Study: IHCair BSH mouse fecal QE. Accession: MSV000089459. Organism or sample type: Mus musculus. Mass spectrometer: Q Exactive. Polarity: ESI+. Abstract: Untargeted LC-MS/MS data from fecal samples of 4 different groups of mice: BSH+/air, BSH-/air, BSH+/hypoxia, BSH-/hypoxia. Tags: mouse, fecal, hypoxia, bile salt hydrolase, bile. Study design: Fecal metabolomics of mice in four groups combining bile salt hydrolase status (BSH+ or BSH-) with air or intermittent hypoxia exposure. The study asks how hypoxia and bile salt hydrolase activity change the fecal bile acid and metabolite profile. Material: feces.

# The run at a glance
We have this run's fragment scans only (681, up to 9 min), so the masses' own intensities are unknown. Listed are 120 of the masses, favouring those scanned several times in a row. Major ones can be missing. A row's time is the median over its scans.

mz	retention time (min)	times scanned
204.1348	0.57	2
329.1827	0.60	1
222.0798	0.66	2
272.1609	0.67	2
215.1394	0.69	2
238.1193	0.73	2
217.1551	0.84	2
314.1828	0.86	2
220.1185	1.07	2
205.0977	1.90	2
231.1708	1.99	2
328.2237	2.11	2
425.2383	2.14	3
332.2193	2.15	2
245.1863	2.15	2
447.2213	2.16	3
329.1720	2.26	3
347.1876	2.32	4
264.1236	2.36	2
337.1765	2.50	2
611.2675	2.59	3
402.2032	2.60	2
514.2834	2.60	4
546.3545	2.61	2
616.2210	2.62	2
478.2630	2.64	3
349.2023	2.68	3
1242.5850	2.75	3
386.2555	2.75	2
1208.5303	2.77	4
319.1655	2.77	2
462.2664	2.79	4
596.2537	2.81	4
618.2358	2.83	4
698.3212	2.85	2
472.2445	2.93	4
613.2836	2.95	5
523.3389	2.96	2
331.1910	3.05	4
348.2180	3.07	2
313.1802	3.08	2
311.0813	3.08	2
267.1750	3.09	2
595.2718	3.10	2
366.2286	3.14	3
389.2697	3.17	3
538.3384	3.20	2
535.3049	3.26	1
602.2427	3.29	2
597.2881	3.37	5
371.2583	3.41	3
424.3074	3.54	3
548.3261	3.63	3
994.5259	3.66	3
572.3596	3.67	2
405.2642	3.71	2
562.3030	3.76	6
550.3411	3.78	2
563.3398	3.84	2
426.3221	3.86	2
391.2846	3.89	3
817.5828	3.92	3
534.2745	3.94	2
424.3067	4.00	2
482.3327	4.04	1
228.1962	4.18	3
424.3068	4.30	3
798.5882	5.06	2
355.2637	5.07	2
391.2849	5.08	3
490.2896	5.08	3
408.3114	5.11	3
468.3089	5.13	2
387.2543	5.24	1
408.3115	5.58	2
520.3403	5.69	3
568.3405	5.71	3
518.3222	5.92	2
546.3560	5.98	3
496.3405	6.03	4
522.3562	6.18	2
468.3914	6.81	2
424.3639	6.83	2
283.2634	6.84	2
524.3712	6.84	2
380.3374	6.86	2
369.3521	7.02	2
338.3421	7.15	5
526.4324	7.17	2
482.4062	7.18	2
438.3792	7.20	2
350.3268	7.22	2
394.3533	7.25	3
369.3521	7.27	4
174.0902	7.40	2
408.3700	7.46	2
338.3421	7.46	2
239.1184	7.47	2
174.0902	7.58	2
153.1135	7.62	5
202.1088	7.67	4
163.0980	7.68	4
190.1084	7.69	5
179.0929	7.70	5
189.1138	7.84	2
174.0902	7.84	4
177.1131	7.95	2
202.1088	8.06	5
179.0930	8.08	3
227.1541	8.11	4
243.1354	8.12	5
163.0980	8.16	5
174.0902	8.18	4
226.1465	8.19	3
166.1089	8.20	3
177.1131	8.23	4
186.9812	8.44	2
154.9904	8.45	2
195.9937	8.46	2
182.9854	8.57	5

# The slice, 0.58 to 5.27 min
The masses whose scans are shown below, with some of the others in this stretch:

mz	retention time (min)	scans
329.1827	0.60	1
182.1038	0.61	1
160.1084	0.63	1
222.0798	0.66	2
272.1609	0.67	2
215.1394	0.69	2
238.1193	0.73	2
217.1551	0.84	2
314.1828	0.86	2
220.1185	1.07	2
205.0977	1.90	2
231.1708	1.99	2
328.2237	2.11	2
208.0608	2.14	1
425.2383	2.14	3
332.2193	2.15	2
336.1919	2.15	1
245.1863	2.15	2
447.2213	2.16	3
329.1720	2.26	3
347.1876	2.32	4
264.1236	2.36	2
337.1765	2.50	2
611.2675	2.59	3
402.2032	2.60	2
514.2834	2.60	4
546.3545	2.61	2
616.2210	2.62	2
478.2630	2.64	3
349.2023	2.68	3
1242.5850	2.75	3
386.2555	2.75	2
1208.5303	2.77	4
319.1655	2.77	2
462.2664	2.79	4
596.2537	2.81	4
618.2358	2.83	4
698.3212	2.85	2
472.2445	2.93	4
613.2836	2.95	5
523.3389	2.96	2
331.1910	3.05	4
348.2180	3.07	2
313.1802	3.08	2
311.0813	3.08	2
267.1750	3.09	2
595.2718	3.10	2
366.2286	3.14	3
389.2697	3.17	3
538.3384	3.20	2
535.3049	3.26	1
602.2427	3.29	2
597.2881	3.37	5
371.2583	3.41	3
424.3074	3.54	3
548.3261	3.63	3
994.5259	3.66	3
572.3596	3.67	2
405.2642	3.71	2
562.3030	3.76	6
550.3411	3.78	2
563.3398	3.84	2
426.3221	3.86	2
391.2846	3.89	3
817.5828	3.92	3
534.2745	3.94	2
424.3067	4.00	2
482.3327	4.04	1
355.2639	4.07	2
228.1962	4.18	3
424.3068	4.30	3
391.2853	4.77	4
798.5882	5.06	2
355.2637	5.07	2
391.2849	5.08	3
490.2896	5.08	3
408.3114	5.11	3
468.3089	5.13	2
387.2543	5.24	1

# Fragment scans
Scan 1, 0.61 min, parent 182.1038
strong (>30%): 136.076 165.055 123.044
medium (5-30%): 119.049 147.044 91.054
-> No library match. No formula scored well. Low-mass fragments fit 136.076 C8H10NO+, 123.044 C7H7O2+. Commonly read as 136.076 (tyrosine immonium), though other structures fit.

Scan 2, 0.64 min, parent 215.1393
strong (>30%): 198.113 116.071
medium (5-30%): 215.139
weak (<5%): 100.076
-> C10H19N2O3+; most likely C10H18N2O3 as [M+H]+. No structure assigned. (p = 1.00).
Peak formulas, by exact mass:
  m/z 100.076 C5H10NO+
  m/z 116.071 C5H10NO2+ (loss of C5H9NO)
  m/z 198.113 C10H16NO3+ (loss of NH3)
  m/z 215.139 precursor

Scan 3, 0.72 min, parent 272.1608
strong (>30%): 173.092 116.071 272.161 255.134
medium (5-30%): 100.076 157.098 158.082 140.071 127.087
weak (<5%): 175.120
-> C12H22N3O4+; most likely C12H21N3O4 as [M+H]+. No structure assigned. (p = 0.99). Likely class: Carboxylic acids and derivatives.
Peak formulas, by exact mass:
  m/z 100.076 C5H10NO+
  m/z 116.071 C5H10NO2+
  m/z 127.087 C6H11N2O+
  m/z 140.071 C7H10NO2+
  m/z 157.098 C7H13N2O2+
  m/z 158.082 C7H12NO3+
  m/z 173.092 C7H13N2O3+ (loss of C5H9NO)
  m/z 255.134 C12H19N2O4+ (loss of NH3)
  m/z 272.161 precursor

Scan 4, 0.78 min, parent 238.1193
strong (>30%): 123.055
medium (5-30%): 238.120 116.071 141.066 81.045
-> C11H16N3O3+; most likely C11H15N3O3 as [M+H]+. No structure assigned. (p = 0.99). Likely class: Carboxylic acids and derivatives.
Structure candidates for C11H15N3O3 [M+H]+, most likely first:
  O=C(O)C1CCCN1C(=O)CCc1c[nH]cn1 (in silico) 21%
  not listed 79%
Peak formulas, by exact mass:
  m/z 81.045 C4H5N2+
  m/z 116.071 C5H10NO2+
  m/z 123.055 C6H7N2O+
  m/z 141.066 C6H9N2O2+ (loss of C5H7NO)
  m/z 238.120 precursor

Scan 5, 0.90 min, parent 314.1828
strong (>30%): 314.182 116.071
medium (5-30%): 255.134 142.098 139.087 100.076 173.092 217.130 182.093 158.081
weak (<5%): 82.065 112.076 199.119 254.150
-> C13H24N5O4+; most likely C13H23N5O4 as [M+H]+. No structure assigned. (p = 0.99). Likely class: Carboxylic acids and derivatives.
Structure candidates for C13H23N5O4 [M+H]+, most likely first:
  NC(N)=NCCCCC(=O)NCC(=O)N1CCCC1C(=O)O (in silico) 20%
  not listed 80%
Peak formulas, by exact mass:
  m/z 82.065 C5H8N+
  m/z 100.076 C5H10NO+
  m/z 112.076 C6H10NO+
  m/z 116.071 C5H10NO2+
  m/z 139.087 C7H11N2O+
  m/z 142.098 C6H12N3O+
  m/z 158.081 C7H12NO3+
  m/z 173.092 C7H13N2O3+
  m/z 182.093 C8H12N3O2+
  m/z 199.119 C8H15N4O2+
  m/z 217.130 C8H17N4O3+ (loss of C5H7NO)
  m/z 254.150 C12H20N3O3+ (loss of CH4N2O)
  m/z 255.134 C12H19N2O4+ (loss of CH5N3)
  m/z 314.182 precursor

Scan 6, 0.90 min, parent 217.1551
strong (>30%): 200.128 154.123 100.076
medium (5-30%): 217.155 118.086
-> C10H21N2O3+; most likely C10H20N2O3 as [M+H]+. No structure assigned. (p = 0.99). Likely class: Carboxylic acids and derivatives.
Structure candidates for C10H20N2O3 [M+H]+, most likely first:
  2-(5-aminopentanoylamino)-3-methylbutanoic acid, CC(C)C(NC(=O)CCCCN)C(=O)O 15%
  not listed 85%
Peak formulas, by exact mass:
  m/z 100.076 C5H10NO+
  m/z 118.086 C5H12NO2+ (loss of C5H9NO)
  m/z 154.123 C9H16NO+ (loss of CH5NO2)
  m/z 200.128 C10H18NO3+ (loss of NH3)
  m/z 217.155 precursor

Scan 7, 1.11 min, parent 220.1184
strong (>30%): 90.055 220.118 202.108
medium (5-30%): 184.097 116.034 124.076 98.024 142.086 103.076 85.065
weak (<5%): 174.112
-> [M+H]+ of pantothenic acid (C9H17NO5); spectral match. CC(C)(CO)C(O)C(=O)NCCC(=O)O.
Peak formulas, by exact mass:
  m/z 85.065 C5H9O+
  m/z 90.055 C3H8NO2+
  m/z 98.024 C4H4NO2+
  m/z 103.076 C5H11O2+ (piece *C(O)C(C)(C)CO)
  m/z 116.034 C4H6NO3+ (piece *C(=O)NCCC(=O)O)
  m/z 124.076 C7H10NO+
  m/z 142.086 C7H12NO2+ (loss of C2H6O3)
  m/z 174.112 C8H16NO3+ (loss of CH2O2)
  m/z 184.097 C9H14NO3+ (loss of 2 H2O)
  m/z 202.108 C9H16NO4+ (loss of H2O)
  m/z 220.118 precursor

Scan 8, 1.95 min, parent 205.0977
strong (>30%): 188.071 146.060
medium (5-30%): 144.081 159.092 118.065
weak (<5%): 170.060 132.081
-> [M+H]+, C11H12N2O2, NC(Cc1c[nH]c2ccccc12)C(=O)O, Tryptophan [level 2] Alternative with the same formula: O=C(O)CNCc1c[nH]c2ccccc12. Belongs to Organoheterocyclic compounds > Indoles and derivatives.
Peak formulas, by exact mass:
  m/z 118.065 C8H8N+ (loss of C3H5NO2)
  m/z 132.081 C9H10N+ (loss of C2H3NO2)
  m/z 144.081 C10H10N+ (loss of CH3NO2)
  m/z 146.060 C9H8NO+ (loss of C2H5NO)
  m/z 159.092 C10H11N2+ (loss of CH2O2)
  m/z 170.060 C11H8NO+ (loss of H2O + NH3)
  m/z 188.071 C11H10NO2+ (loss of NH3)

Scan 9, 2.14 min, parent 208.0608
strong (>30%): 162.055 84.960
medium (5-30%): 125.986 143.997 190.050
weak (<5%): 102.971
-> C10H10NO4+; most likely C10H9NO4 as [M+H]+. No structure assigned. Some main peaks are unassigned, so the spectrum may be mixed.

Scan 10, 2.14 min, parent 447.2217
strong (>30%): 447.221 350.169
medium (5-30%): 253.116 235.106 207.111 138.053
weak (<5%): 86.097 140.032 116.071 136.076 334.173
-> C20H32N4NaO6+; most likely C20H32N4O6 as [M+Na]+. No structure assigned. (p = 0.97). Likely class: Polypeptides.
Peak formulas, by exact mass:
  m/z 86.097 C5H12N+
  m/z 116.071 C5H10NO2+
  m/z 136.076 C8H10NO+
  m/z 138.053 C5H9NNaO2+
  m/z 140.032 C4H7NNaO3+
  m/z 207.111 C9H16N2NaO2+
  m/z 235.106 C10H16N2NaO3+
  m/z 253.116 C10H18N2NaO4+
  m/z 334.173 C15H25N3NaO4+
  m/z 350.169 C15H25N3NaO5+ (loss of C5H7NO)
  m/z 447.221 precursor

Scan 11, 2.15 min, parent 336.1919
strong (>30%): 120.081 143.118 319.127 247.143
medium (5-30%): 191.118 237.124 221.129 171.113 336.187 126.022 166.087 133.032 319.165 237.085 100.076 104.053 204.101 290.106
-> C17H26N3O4+; most likely C17H25N3O4 as [M+H]+. No structure assigned. (p = 0.80).
Structure candidates for C17H25N3O4 [M+H]+, most likely first:
  Gly-Leu-Phe, CC(C)CC(NC(=O)CN)C(=O)NC(Cc1ccccc1)C(=O)O 23%
  Val-Ala-Phe, CC(NC(=O)C(N)C(C)C)C(=O)NC(Cc1ccccc1)C(=O)O 12%
  Ala-Val-Phe, CC(N)C(=O)NC(C(=O)NC(Cc1ccccc1)C(=O)O)C(C)C 6%
  Leu-Gly-Phe, CC(C)CC(N)C(=O)NCC(=O)NC(Cc1ccccc1)C(=O)O 4%
  not listed 55%
Peak formulas, by exact mass:
  m/z 100.076 C5H10NO+
  m/z 120.081 C8H10N+
  m/z 143.118 C7H15N2O+
  m/z 166.087 C9H12NO2+
  m/z 171.113 C8H15N2O2+
  m/z 191.118 C11H15N2O+
  m/z 221.129 C12H17N2O2+
  m/z 237.124 C12H17N2O3+ (loss of C5H9NO)
  m/z 319.165 C17H23N2O4+ (loss of NH3)

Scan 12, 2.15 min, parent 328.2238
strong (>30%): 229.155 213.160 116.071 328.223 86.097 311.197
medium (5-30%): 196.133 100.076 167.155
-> C16H30N3O4+; most likely C16H29N3O4 as [M+H]+. No structure assigned. (p = 0.97). Likely class: Carboxylic acids and derivatives.
Structure candidates for C16H29N3O4 [M+H]+, most likely first:
  Val-Leu-Pro, CC(C)CC(NC(=O)C(N)C(C)C)C(=O)N1CCCC1C(=O)O 15%
  Val-Ile-Pro, CCC(C)C(NC(=O)C(N)C(C)C)C(=O)N1CCCC1C(=O)O 10%
  Ile-Val-Pro, CCC(C)C(N)C(=O)NC(C(=O)N1CCCC1C(=O)O)C(C)C 5%
  Leu-Val-Pro, CC(C)CC(N)C(=O)NC(C(=O)N1CCCC1C(=O)O)C(C)C 5%
  not listed 65%
Peak formulas, by exact mass:
  m/z 86.097 C5H12N+
  m/z 100.076 C5H10NO+
  m/z 116.071 C5H10NO2+
  m/z 167.155 C10H19N2+
  m/z 196.133 C11H18NO2+
  m/z 213.160 C11H21N2O2+
  m/z 229.155 C11H21N2O3+ (loss of C5H9NO)
  m/z 311.197 C16H27N2O4+ (loss of NH3)
  m/z 328.223 precursor

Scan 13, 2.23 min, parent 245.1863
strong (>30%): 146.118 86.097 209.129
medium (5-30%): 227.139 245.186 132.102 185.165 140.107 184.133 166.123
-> C12H25N2O3+; most likely C12H24N2O3 as [M+H]+. No structure assigned. (p = 0.95). Likely class: Carboxylic acids and derivatives.
Structure candidates for C12H24N2O3 [M+H]+, most likely first:
  COC(=O)C(CC(C)C)NC(=O)C(N)C(C)C 12%
  not listed 88%
Peak formulas, by exact mass:
  m/z 86.097 C5H12N+
  m/z 132.102 C6H14NO2+
  m/z 140.107 C8H14NO+
  m/z 146.118 C7H16NO2+ (loss of C5H9NO)
  m/z 166.123 C10H16NO+
  m/z 184.133 C10H18NO2+ (loss of C2H7NO)
  m/z 185.165 C10H21N2O+ (loss of C2H4O2)
  m/z 245.186 precursor

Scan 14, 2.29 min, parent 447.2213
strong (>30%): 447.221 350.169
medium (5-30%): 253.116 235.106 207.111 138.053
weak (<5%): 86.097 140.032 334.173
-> C20H32N4NaO6+; most likely C20H32N4O6 as [M+Na]+. No structure assigned. (p = 0.97). Likely class: Polypeptides.
Peak formulas, by exact mass:
  m/z 86.097 C5H12N+
  m/z 138.053 C5H9NNaO2+
  m/z 140.032 C4H7NNaO3+
  m/z 207.111 C9H16N2NaO2+
  m/z 235.106 C10H16N2NaO3+
  m/z 253.116 C10H18N2NaO4+
  m/z 350.169 C15H25N3NaO5+ (loss of C5H7NO)
  m/z 447.221 precursor

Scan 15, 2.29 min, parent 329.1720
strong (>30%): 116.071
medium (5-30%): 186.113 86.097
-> C15H25N2O6+; most likely C15H24N2O6 as [M+H]+. No structure assigned. (p = 1.00).
Structure candidates for C15H24N2O6 [M+H]+, most likely first:
  CCC(C)C(NC(=O)CCC(=O)O)C(=O)N1CCCC1C(=O)O (in silico) 16%
  CC(C)CC(NC(=O)CC(O)C=O)C(=O)N1CCCC1C(=O)O 5%
  not listed 79%
Peak formulas, by exact mass:
  m/z 86.097 C5H12N+
  m/z 116.071 C5H10NO2+
  m/z 186.113 C9H16NO3+

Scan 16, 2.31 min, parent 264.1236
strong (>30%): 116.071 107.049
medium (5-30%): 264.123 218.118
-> C14H18NO4+; most likely C14H17NO4 as [M+H]+. No structure assigned. (p = 1.00). Likely class: Carboxylic acids and derivatives.
Structure candidates for C14H17NO4 [M+H]+, most likely first:
  O=C(O)C1CCCN1C(=O)CCc1ccc(O)cc1 (in silico) 21%
  not listed 79%
Peak formulas, by exact mass:
  m/z 107.049 C7H7O+
  m/z 116.071 C5H10NO2+
  m/z 218.118 C13H16NO2+ (loss of CH2O2)
  m/z 264.123 precursor

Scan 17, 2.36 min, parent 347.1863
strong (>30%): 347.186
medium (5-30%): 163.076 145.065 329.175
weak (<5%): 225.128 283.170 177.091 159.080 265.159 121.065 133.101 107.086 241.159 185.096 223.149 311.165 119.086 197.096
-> Ion formula C20H27O5+; adduct and structure open. (p = 0.99).
Peak formulas, by exact mass:
  m/z 107.086 C8H11+
  m/z 119.086 C9H11+
  m/z 121.065 C8H9O+
  m/z 133.101 C10H13+
  m/z 145.065 C10H9O+
  m/z 159.080 C11H11O+
  m/z 163.076 C10H11O2+
  m/z 177.091 C11H13O2+
  m/z 185.096 C13H13O+
  m/z 197.096 C14H13O+
  m/z 223.149 C17H19+
  m/z 225.128 C16H17O+
  m/z 241.159 C17H21O+
  m/z 265.159 C19H21O+
  m/z 283.170 C19H23O2+ (loss of CH2O2 + H2O)
  m/z 311.165 C20H23O3+ (loss of 2 H2O)
  m/z 329.175 C20H25O4+ (loss of H2O)
  m/z 347.186 precursor

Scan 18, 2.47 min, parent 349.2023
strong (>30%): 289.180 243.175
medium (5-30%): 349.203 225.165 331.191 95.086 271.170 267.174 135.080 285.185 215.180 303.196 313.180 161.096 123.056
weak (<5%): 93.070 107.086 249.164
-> Ion formula C20H29O5+; adduct and structure open. (p = 1.00).
Peak formulas, by exact mass:
  m/z 93.070 C7H9+
  m/z 95.086 C7H11+
  m/z 107.086 C8H11+
  m/z 135.080 C9H11O+
  m/z 161.096 C11H13O+
  m/z 215.180 C16H23+
  m/z 225.165 C17H21+
  m/z 243.175 C17H23O+
  m/z 249.164 C19H21+
  m/z 267.174 C19H23O+
  m/z 271.170 C18H23O2+ (loss of C2H6O3)
  m/z 285.185 C19H25O2+ (loss of CH2O2 + H2O)
  m/z 289.180 C18H25O3+ (loss of C2H4O2)
  m/z 303.196 C19H27O3+ (loss of CH2O2)
  m/z 313.180 C20H25O3+ (loss of 2 H2O)
  m/z 331.191 C20H27O4+ (loss of H2O)
  m/z 349.203 precursor

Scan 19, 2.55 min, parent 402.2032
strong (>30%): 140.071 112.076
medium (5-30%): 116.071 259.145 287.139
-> C21H28N3O5+; most likely C21H27N3O5 as [M+H]+. No structure assigned. (p = 1.00). Likely class: Polypeptides.
Structure candidates for C21H27N3O5 [M+H]+, most likely first:
  CC(=O)N1CCCC1C(=O)NC(Cc1ccccc1)C(=O)N1CCCC1C(=O)O (in silico) 20%
  not listed 80%
Peak formulas, by exact mass:
  m/z 112.076 C6H10NO+
  m/z 116.071 C5H10NO2+
  m/z 140.071 C7H10NO2+
  m/z 259.145 C15H19N2O2+
  m/z 287.139 C16H19N2O3+

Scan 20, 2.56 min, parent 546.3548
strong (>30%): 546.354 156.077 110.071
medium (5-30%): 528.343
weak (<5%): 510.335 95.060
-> C30H48N3O6+; most likely C30H47N3O6 as [M+H]+. No structure assigned. (p = 1.00).
Structure candidates for C30H47N3O6 [M+H]+, most likely first:
  His-CA, CC(CCC(=O)NC(Cc1cnc[nH]1)C(=O)O)C1CCC2C3C(O)CC4CC(O)CCC4(C)C3CC(O)C12C 14%
  His-bMCA, CC(CCC(=O)NC(Cc1cnc[nH]1)C(=O)O)C1CCC2C3C(O)C(O)C4CC(O)CCC4(C)C3CCC12C (in silico) 8%
  not listed 78%
Peak formulas, by exact mass:
  m/z 95.060 C5H7N2+
  m/z 110.071 C5H8N3+
  m/z 156.077 C6H10N3O2+
  m/z 510.335 C30H44N3O4+ (loss of 2 H2O)
  m/z 528.343 C30H46N3O5+ (loss of H2O)
  m/z 546.354 precursor

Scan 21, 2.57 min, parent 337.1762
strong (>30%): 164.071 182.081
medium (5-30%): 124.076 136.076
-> Ion formula C17H25N2O5+; adduct and structure open. This ion alone may not settle the call. (p = 0.95).
Peak formulas, by exact mass:
  m/z 124.076 C7H10NO+
  m/z 136.076 C8H10NO+
  m/z 164.071 C9H10NO2+
  m/z 182.081 C9H12NO3+

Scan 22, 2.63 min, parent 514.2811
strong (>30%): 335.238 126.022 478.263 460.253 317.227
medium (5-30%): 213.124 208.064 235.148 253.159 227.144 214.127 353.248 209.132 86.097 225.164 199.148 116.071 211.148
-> Level 3: C26H43NO7S | [M+H]+ | CC(CCC(=O)NCCS(=O)(=O)O)C1CCC2C3C(O)CC4CC(=O)CCC4(C)C3CC(O)C12C or isomer.
Peak formulas, by exact mass:
  m/z 126.022 C2H8NO3S+
  m/z 199.148 C15H19+
  m/z 208.064 C7H14NO4S+
  m/z 209.132 C16H17+
  m/z 211.148 C16H19+
  m/z 225.164 C17H21+
  m/z 227.144 C16H19O+
  m/z 235.148 C18H19+
  m/z 253.159 C18H21O+
  m/z 317.227 C24H29+
  m/z 335.238 C24H31O+
  m/z 353.248 C24H33O2+
  m/z 460.253 C26H38NO4S+ (loss of 3 H2O)
  m/z 478.263 C26H40NO5S+ (loss of 2 H2O)

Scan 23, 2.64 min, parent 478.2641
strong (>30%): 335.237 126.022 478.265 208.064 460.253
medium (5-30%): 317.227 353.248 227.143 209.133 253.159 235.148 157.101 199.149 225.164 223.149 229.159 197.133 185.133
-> Appears at about the same time as scan 22, and together they fit one molecule, C26H43NO7S, as [M+H]+ there and [M+H-2H2O]+ here. That would make the ion C26H40NO5S+.
Peak formulas, by exact mass:
  m/z 126.022 C2H8NO3S+
  m/z 157.101 C12H13+
  m/z 185.133 C14H17+
  m/z 197.133 C15H17+
  m/z 199.149 C15H19+
  m/z 208.064 C7H14NO4S+
  m/z 209.133 C16H17+
  m/z 223.149 C17H19+
  m/z 225.164 C17H21+
  m/z 227.143 C16H19O+
  m/z 229.159 C16H21O+
  m/z 235.148 C18H19+
  m/z 253.159 C18H21O+
  m/z 317.227 C24H29+
  m/z 335.237 C24H31O+
  m/z 353.248 C24H33O2+
  m/z 460.253 C26H38NO4S+ (loss of H2O)
  m/z 478.265 precursor

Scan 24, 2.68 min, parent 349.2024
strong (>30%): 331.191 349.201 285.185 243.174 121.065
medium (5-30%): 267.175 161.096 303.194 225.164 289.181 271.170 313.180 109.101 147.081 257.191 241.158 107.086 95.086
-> C20H29O5+; most likely C20H28O5 as [M+H]+. No structure assigned. (p = 0.86).
Peak formulas, by exact mass:
  m/z 95.086 C7H11+
  m/z 107.086 C8H11+
  m/z 109.101 C8H13+
  m/z 121.065 C8H9O+
  m/z 147.081 C10H11O+
  m/z 161.096 C11H13O+
  m/z 225.164 C17H21+
  m/z 241.158 C17H21O+
  m/z 243.174 C17H23O+
  m/z 257.191 C18H25O+ (loss of C2H4O4)
  m/z 267.175 C19H23O+
  m/z 271.170 C18H23O2+ (loss of C2H6O3)
  m/z 285.185 C19H25O2+ (loss of CH2O2 + H2O)
  m/z 289.181 C18H25O3+ (loss of C2H4O2)
  m/z 313.180 C20H25O3+ (loss of 2 H2O)
  m/z 331.191 C20H27O4+ (loss of H2O)
  m/z 349.201 precursor

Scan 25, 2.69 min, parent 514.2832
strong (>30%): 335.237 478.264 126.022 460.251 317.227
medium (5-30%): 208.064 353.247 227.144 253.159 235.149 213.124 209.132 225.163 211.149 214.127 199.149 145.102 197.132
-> Ion formula C26H44NO7S+; adduct and structure open. (p = 1.00). Likely class: Steroids and steroid derivatives.
Peak formulas, by exact mass:
  m/z 126.022 C2H8NO3S+
  m/z 145.102 C11H13+
  m/z 197.132 C15H17+
  m/z 199.149 C15H19+
  m/z 208.064 C7H14NO4S+
  m/z 209.132 C16H17+
  m/z 211.149 C16H19+
  m/z 225.163 C17H21+
  m/z 227.144 C16H19O+
  m/z 235.149 C18H19+
  m/z 253.159 C18H21O+
  m/z 317.227 C24H29+
  m/z 335.237 C24H31O+
  m/z 353.247 C24H33O2+
  m/z 460.251 C26H38NO4S+ (loss of 3 H2O)
  m/z 478.264 C26H40NO5S+ (loss of 2 H2O)

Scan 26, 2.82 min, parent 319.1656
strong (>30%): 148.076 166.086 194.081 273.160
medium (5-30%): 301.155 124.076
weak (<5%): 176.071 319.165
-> C17H23N2O4+; most likely C17H22N2O4 as [M+H]+. No structure assigned. (p = 0.95).
Peak formulas, by exact mass:
  m/z 124.076 C7H10NO+
  m/z 148.076 C9H10NO+
  m/z 166.086 C9H12NO2+
  m/z 176.071 C10H10NO2+
  m/z 194.081 C10H12NO3+
  m/z 273.160 C16H21N2O2+ (loss of CH2O2)
  m/z 301.155 C17H21N2O3+ (loss of H2O)
  m/z 319.165 precursor

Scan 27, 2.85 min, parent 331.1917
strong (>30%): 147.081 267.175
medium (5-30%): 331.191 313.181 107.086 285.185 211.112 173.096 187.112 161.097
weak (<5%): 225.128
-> Ion formula C20H27O4+; adduct and structure open. (p = 1.00).
Peak formulas, by exact mass:
  m/z 107.086 C8H11+
  m/z 147.081 C10H11O+
  m/z 161.097 C11H13O+
  m/z 173.096 C12H13O+
  m/z 187.112 C13H15O+
  m/z 211.112 C15H15O+
  m/z 225.128 C16H17O+
  m/z 267.175 C19H23O+ (loss of CH2O2 + H2O)
  m/z 285.185 C19H25O2+ (loss of CH2O2)
  m/z 313.181 C20H25O3+ (loss of H2O)
  m/z 331.191 precursor

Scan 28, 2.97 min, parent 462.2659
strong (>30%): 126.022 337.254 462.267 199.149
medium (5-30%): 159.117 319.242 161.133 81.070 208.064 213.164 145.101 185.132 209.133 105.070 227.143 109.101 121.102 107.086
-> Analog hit: taurohyocholic acid | CC(CCC(=O)NCCS(=O)(=O)O)C1CCC2C3C(O)C(O)C4CC(O)CCC4(C)C3CCC12C | [M+H-2H2O]+ | delta -18.0106 | -H2O. Ion formula C26H40NO4S+. Treat the relationship as a lead only.
Peak formulas, by exact mass:
  m/z 81.070 C6H9+
  m/z 105.070 C8H9+
  m/z 107.086 C8H11+
  m/z 109.101 C8H13+
  m/z 121.102 C9H13+
  m/z 126.022 C2H8NO3S+
  m/z 145.101 C11H13+
  m/z 159.117 C12H15+
  m/z 161.133 C12H17+
  m/z 185.132 C14H17+
  m/z 199.149 C15H19+
  m/z 208.064 C7H14NO4S+
  m/z 209.133 C16H17+
  m/z 213.164 C16H21+
  m/z 227.143 C16H19O+
  m/z 319.242 C24H31+
  m/z 337.254 C24H33O+
  m/z 462.267 precursor

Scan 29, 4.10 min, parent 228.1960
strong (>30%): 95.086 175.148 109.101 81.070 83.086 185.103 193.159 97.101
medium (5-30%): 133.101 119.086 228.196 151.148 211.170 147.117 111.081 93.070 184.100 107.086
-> Ion formula C13H26NO2+; adduct and structure open. (p = 1.00).
Peak formulas, by exact mass:
  m/z 81.070 C6H9+
  m/z 83.086 C6H11+
  m/z 93.070 C7H9+
  m/z 95.086 C7H11+
  m/z 97.101 C7H13+
  m/z 107.086 C8H11+
  m/z 109.101 C8H13+
  m/z 111.081 C7H11O+
  m/z 119.086 C9H11+
  m/z 133.101 C10H13+
  m/z 147.117 C11H15+
  m/z 151.148 C11H19+ (loss of C2H7NO2)
  m/z 175.148 C13H19+ (loss of 2 H2O + NH3)
  m/z 193.159 C13H21O+ (loss of H2O + NH3)
  m/z 211.170 C13H23O2+ (loss of NH3)
  m/z 228.196 precursor

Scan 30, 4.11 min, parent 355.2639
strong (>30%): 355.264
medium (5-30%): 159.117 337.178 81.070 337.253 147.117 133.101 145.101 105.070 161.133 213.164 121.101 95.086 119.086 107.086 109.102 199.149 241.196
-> Ion formula C24H35O2+; adduct and structure open. (p = 1.00). Likely class: Steroids and steroid derivatives. May be an in-source fragment.
Peak formulas, by exact mass:
  m/z 81.070 C6H9+
  m/z 95.086 C7H11+
  m/z 105.070 C8H9+
  m/z 107.086 C8H11+
  m/z 109.102 C8H13+
  m/z 119.086 C9H11+
  m/z 121.101 C9H13+
  m/z 133.101 C10H13+
  m/z 145.101 C11H13+
  m/z 147.117 C11H15+
  m/z 159.117 C12H15+
  m/z 161.133 C12H17+
  m/z 199.149 C15H19+
  m/z 213.164 C16H21+
  m/z 241.196 C18H25+
  m/z 337.253 C24H33O+ (loss of H2O)
  m/z 355.264 precursor

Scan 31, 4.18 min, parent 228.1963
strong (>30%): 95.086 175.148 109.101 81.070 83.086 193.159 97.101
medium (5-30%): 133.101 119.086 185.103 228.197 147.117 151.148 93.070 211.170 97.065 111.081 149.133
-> Ion formula C13H26NO2+; adduct and structure open. (p = 1.00). Likely class: Fatty Acyls.
Peak formulas, by exact mass:
  m/z 81.070 C6H9+
  m/z 83.086 C6H11+
  m/z 93.070 C7H9+
  m/z 95.086 C7H11+
  m/z 97.065 C6H9O+
  m/z 97.101 C7H13+
  m/z 109.101 C8H13+
  m/z 111.081 C7H11O+
  m/z 119.086 C9H11+
  m/z 133.101 C10H13+
  m/z 147.117 C11H15+
  m/z 149.133 C11H17+
  m/z 151.148 C11H19+ (loss of C2H7NO2)
  m/z 175.148 C13H19+ (loss of 2 H2O + NH3)
  m/z 193.159 C13H21O+ (loss of H2O + NH3)
  m/z 211.170 C13H23O2+ (loss of NH3)
  m/z 228.197 precursor

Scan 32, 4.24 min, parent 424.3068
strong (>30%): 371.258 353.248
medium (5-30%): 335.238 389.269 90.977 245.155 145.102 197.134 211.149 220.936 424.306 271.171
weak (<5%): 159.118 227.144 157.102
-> Ion formula C24H42NO5+; adduct and structure open. (p = 1.00).
Peak formulas, by exact mass:
  m/z 145.102 C11H13+
  m/z 157.102 C12H13+
  m/z 159.118 C12H15+
  m/z 197.134 C15H17+
  m/z 211.149 C16H19+
  m/z 227.144 C16H19O+
  m/z 335.238 C24H31O+
  m/z 353.248 C24H33O2+
  m/z 371.258 C24H35O3+ (loss of 2 H2O + NH3)
  m/z 389.269 C24H37O4+ (loss of H2O + NH3)
  m/z 424.306 precursor

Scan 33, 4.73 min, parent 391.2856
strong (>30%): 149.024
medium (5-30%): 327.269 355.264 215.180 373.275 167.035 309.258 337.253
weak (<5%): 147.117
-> C24H39O4+; most likely C24H38O4 as [M+H]+. No structure assigned. (p = 0.84).
Peak formulas, by exact mass:
  m/z 147.117 C11H15+
  m/z 149.024 C8H5O3+
  m/z 167.035 C8H7O4+
  m/z 215.180 C16H23+
  m/z 309.258 C23H33+
  m/z 327.269 C23H35O+ (loss of CH2O2 + H2O)
  m/z 337.253 C24H33O+ (loss of 3 H2O)
  m/z 355.264 C24H35O2+ (loss of 2 H2O)
  m/z 373.275 C24H37O3+ (loss of H2O)

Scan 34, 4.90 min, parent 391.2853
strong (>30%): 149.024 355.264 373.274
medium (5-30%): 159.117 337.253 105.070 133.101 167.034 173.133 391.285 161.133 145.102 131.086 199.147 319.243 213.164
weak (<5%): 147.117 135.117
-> Ion formula C24H39O4+; adduct and structure open. (p = 1.00).
Peak formulas, by exact mass:
  m/z 105.070 C8H9+
  m/z 131.086 C10H11+
  m/z 133.101 C10H13+
  m/z 135.117 C10H15+
  m/z 145.102 C11H13+
  m/z 147.117 C11H15+
  m/z 149.024 C8H5O3+
  m/z 159.117 C12H15+
  m/z 161.133 C12H17+
  m/z 167.034 C8H7O4+
  m/z 173.133 C13H17+
  m/z 199.147 C15H19+
  m/z 213.164 C16H21+
  m/z 319.243 C24H31+
  m/z 337.253 C24H33O+ (loss of 3 H2O)
  m/z 355.264 C24H35O2+ (loss of 2 H2O)
  m/z 373.274 C24H37O3+ (loss of H2O)
  m/z 391.285 precursor

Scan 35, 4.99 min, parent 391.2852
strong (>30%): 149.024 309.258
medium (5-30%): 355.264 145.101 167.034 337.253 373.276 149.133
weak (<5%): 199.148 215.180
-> Formula C24H38O4, ion [M+H]+. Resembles 12-Ketolithocholic acid (CC(CCC(=O)O)C1CCC2C3CCC4CC(O)CCC4(C)C3CC(=O)C12C) but not peak for peak; possibly an isomer. Class: Lipids and lipid-like molecules / Steroids and steroid derivatives.
Peak formulas, by exact mass:
  m/z 145.101 C11H13+
  m/z 149.024 C8H5O3+
  m/z 149.133 C11H17+
  m/z 167.034 C8H7O4+
  m/z 199.148 C15H19+
  m/z 215.180 C16H23+
  m/z 309.258 C23H33+
  m/z 337.253 C24H33O+ (loss of 3 H2O)
  m/z 355.264 C24H35O2+ (loss of 2 H2O)

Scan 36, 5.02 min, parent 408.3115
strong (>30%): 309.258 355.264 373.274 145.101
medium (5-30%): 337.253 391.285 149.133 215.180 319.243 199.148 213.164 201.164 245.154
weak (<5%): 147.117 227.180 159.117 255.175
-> Elutes with scan 35, and together they fit one molecule, C24H38O4, as [M+H]+ there and [M+NH4]+ here. Formula C24H38O4, ion [M+NH4]+. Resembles 12-Ketolithocholic acid (O=C1CC2C(CCC3CC(O)CCC32C)C2CCC(C(C)CCC(=O)O)C12C) but not peak for peak; possibly an isomer. Compound class: Steroids and steroid derivatives.
Peak formulas, by exact mass:
  m/z 145.101 C11H13+
  m/z 147.117 C11H15+
  m/z 149.133 C11H17+
  m/z 159.117 C12H15+
  m/z 199.148 C15H19+
  m/z 201.164 C15H21+
  m/z 213.164 C16H21+
  m/z 215.180 C16H23+
  m/z 309.258 C23H33+
  m/z 337.253 C24H33O+
  m/z 355.264 C24H35O2+ (loss of 2 H2O + NH3)
  m/z 373.274 C24H37O3+ (loss of H2O + NH3)
  m/z 391.285 C24H39O4+ (loss of NH3)

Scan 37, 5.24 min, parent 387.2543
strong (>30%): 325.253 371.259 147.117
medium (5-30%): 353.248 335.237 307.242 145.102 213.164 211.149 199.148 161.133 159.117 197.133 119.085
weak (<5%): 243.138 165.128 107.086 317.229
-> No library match. Candidate ion formulas, none certain: C24H35O4+, score 0.72. Assuming C24H35O4+: assigned ions: 325.253 C23H33O+, 307.242 C23H31+, 243.138 C16H19O2+, 213.164 C16H21+, 211.149 C16H19+, 199.148 C15H19+, 197.133 C15H17+, 165.128 C11H17O+, 161.133 C12H17+, 159.117 C12H15+, 147.117 C11H15+, 145.102 C11H13+, 119.085 C9H11+, 107.086 C8H11+.

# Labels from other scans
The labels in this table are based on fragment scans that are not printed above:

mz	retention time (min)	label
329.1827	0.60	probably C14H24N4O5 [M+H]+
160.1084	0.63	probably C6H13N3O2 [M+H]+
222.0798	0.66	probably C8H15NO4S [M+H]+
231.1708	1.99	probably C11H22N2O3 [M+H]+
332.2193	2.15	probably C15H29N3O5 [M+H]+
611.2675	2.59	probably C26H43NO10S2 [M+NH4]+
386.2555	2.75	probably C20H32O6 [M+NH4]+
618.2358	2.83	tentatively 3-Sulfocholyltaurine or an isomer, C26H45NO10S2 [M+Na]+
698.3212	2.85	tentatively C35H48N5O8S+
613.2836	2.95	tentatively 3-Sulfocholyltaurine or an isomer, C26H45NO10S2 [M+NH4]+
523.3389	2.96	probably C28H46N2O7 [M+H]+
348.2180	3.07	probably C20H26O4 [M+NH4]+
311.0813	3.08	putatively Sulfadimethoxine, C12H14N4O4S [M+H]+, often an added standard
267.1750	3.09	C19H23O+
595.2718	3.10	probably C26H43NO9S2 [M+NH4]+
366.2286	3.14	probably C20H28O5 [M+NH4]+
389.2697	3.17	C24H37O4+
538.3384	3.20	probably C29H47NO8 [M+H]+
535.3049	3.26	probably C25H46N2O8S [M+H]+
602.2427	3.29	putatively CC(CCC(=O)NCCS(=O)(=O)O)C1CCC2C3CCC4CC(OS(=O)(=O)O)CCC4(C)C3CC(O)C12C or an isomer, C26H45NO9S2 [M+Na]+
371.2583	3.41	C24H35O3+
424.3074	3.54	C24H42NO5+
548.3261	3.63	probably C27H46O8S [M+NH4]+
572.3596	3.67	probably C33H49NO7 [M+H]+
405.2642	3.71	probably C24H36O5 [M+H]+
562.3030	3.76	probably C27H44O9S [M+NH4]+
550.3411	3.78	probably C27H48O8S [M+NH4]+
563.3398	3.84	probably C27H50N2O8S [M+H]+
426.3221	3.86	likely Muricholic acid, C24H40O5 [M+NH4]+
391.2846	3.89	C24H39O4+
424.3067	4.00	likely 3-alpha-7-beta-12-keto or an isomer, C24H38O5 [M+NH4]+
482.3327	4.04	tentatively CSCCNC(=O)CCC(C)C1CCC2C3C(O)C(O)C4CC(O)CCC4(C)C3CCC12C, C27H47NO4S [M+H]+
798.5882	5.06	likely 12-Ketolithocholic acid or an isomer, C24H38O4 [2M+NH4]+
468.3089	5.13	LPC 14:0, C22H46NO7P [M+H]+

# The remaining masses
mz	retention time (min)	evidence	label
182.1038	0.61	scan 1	no label
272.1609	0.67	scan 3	probably C12H21N3O4 [M+H]+
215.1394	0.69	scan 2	probably C10H18N2O3 [M+H]+
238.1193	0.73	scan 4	probably C11H15N3O3 [M+H]+
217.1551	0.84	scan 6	probably C10H20N2O3 [M+H]+
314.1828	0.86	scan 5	probably C13H23N5O4 [M+H]+
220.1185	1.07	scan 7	putatively pantothenic acid, C9H17NO5 [M+H]+
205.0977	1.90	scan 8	putatively Tryptophan or an isomer, C11H12N2O2 [M+H]+
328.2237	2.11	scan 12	probably C16H29N3O4 [M+H]+
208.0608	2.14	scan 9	probably C10H9NO4 [M+H]+ (the spectrum may be mixed)
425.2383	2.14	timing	probably [M+H]+ of the molecule that gives 447.2213 (C20H32N4O6)
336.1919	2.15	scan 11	probably C17H25N3O4 [M+H]+
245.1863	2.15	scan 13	probably C12H24N2O3 [M+H]+
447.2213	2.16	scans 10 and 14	probably C20H32N4O6 [M+Na]+
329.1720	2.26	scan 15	probably C15H24N2O6 [M+H]+
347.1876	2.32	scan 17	C20H27O5+
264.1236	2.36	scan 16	probably C14H17NO4 [M+H]+
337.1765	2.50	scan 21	probably C17H25N2O5+
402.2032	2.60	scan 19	probably C21H27N3O5 [M+H]+
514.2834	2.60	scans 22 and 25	tentatively CC(CCC(=O)NCCS(=O)(=O)O)C1CCC2C3C(O)CC4CC(=O)CCC4(C)C3CC(O)C12C or an isomer, C26H43NO7S [M+H]+
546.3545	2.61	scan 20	probably C30H47N3O6 [M+H]+
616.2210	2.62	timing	probably [M+Na]+ of the molecule that gives 611.2675 (C26H43NO10S2)
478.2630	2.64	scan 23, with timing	probably [M+H-2H2O]+ of the molecule that gives 514.2834 (C26H43NO7S)
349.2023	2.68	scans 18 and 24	probably C20H28O5 [M+H]+
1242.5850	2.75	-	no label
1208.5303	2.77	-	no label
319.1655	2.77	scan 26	probably C17H22N2O4 [M+H]+
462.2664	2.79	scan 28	C26H40NO4S+
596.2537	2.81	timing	probably [M+H]+ of the molecule that gives 618.2358 (tentatively 3-Sulfocholyltaurine or an isomer)
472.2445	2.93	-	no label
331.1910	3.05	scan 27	C20H27O4+
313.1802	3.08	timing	probably [M+H-2H2O]+ of the molecule that gives 366.2286 (C20H28O5)
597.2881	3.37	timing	probably [M+NH4]+ of the molecule that gives 602.2427 (C26H45NO9S2)
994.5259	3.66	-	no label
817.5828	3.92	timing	probably [2M+H]+ of the molecule that gives 426.3221 (likely Muricholic acid)
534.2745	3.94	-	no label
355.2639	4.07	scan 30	C24H35O2+
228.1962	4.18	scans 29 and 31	C13H26NO2+
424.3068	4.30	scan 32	C24H42NO5+
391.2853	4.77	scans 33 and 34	probably C24H38O4 [M+H]+
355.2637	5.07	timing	probably [M+H-2H2O]+ of the molecule that gives 798.5882 (likely 12-Ketolithocholic acid or an isomer)
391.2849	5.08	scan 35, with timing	probably [M+H]+ of the molecule that gives 798.5882 (likely 12-Ketolithocholic acid or an isomer)
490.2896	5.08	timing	probably [M+Na]+ of the molecule that gives 468.3089 (LPC 14:0)
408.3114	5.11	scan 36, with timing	probably [M+NH4]+ of the molecule that gives 798.5882 (likely 12-Ketolithocholic acid or an isomer)
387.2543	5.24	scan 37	no label

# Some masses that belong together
- At 2.16 min, 2 masses probably come from one molecule, C20H32N4O6: 447.2213 [M+Na]+ and 425.2383 [M+H]+.
- At 2.59 min, 2 masses probably come from one molecule, C26H43NO10S2: 611.2675 [M+NH4]+ and 616.2210 [M+Na]+.
- At 2.60 min, 2 masses probably come from one molecule, tentatively CC(CCC(=O)NCCS(=O)(=O)O)C1CCC2C3C(O)CC4CC(=O)CCC4(C)C3CC(O)C12C or an isomer (C26H43NO7S): 514.2834 [M+H]+ and 478.2630 [M+H-2H2O]+.
- At 2.83 min, 2 masses probably come from one molecule, tentatively 3-Sulfocholyltaurine or an isomer (C26H45NO10S2): 618.2358 [M+Na]+ and 596.2537 [M+H]+.
- At 3.14 min, 2 masses probably come from one molecule, C20H28O5: 366.2286 [M+NH4]+ and 313.1802 [M+H-2H2O]+.
- At 3.29 min, 2 masses probably come from one molecule, putatively CC(CCC(=O)NCCS(=O)(=O)O)C1CCC2C3CCC4CC(OS(=O)(=O)O)CCC4(C)C3CC(O)C12C or an isomer (C26H45NO9S2): 602.2427 [M+Na]+ and 597.2881 [M+NH4]+.
- At 3.86 min, 2 masses probably come from one molecule, likely Muricholic acid (C24H40O5): 426.3221 [M+NH4]+ and 817.5828 [2M+H]+.
- At 5.06 min, 4 masses probably come from one molecule, likely 12-Ketolithocholic acid or an isomer (C24H38O4): 798.5882 [2M+NH4]+, 391.2849 [M+H]+, 408.3114 [M+NH4]+ and 355.2637 [M+H-2H2O]+.
- At 5.13 min, 2 masses probably come from one molecule, LPC 14:0 (C22H46NO7P): 468.3089 [M+H]+ and 490.2896 [M+Na]+.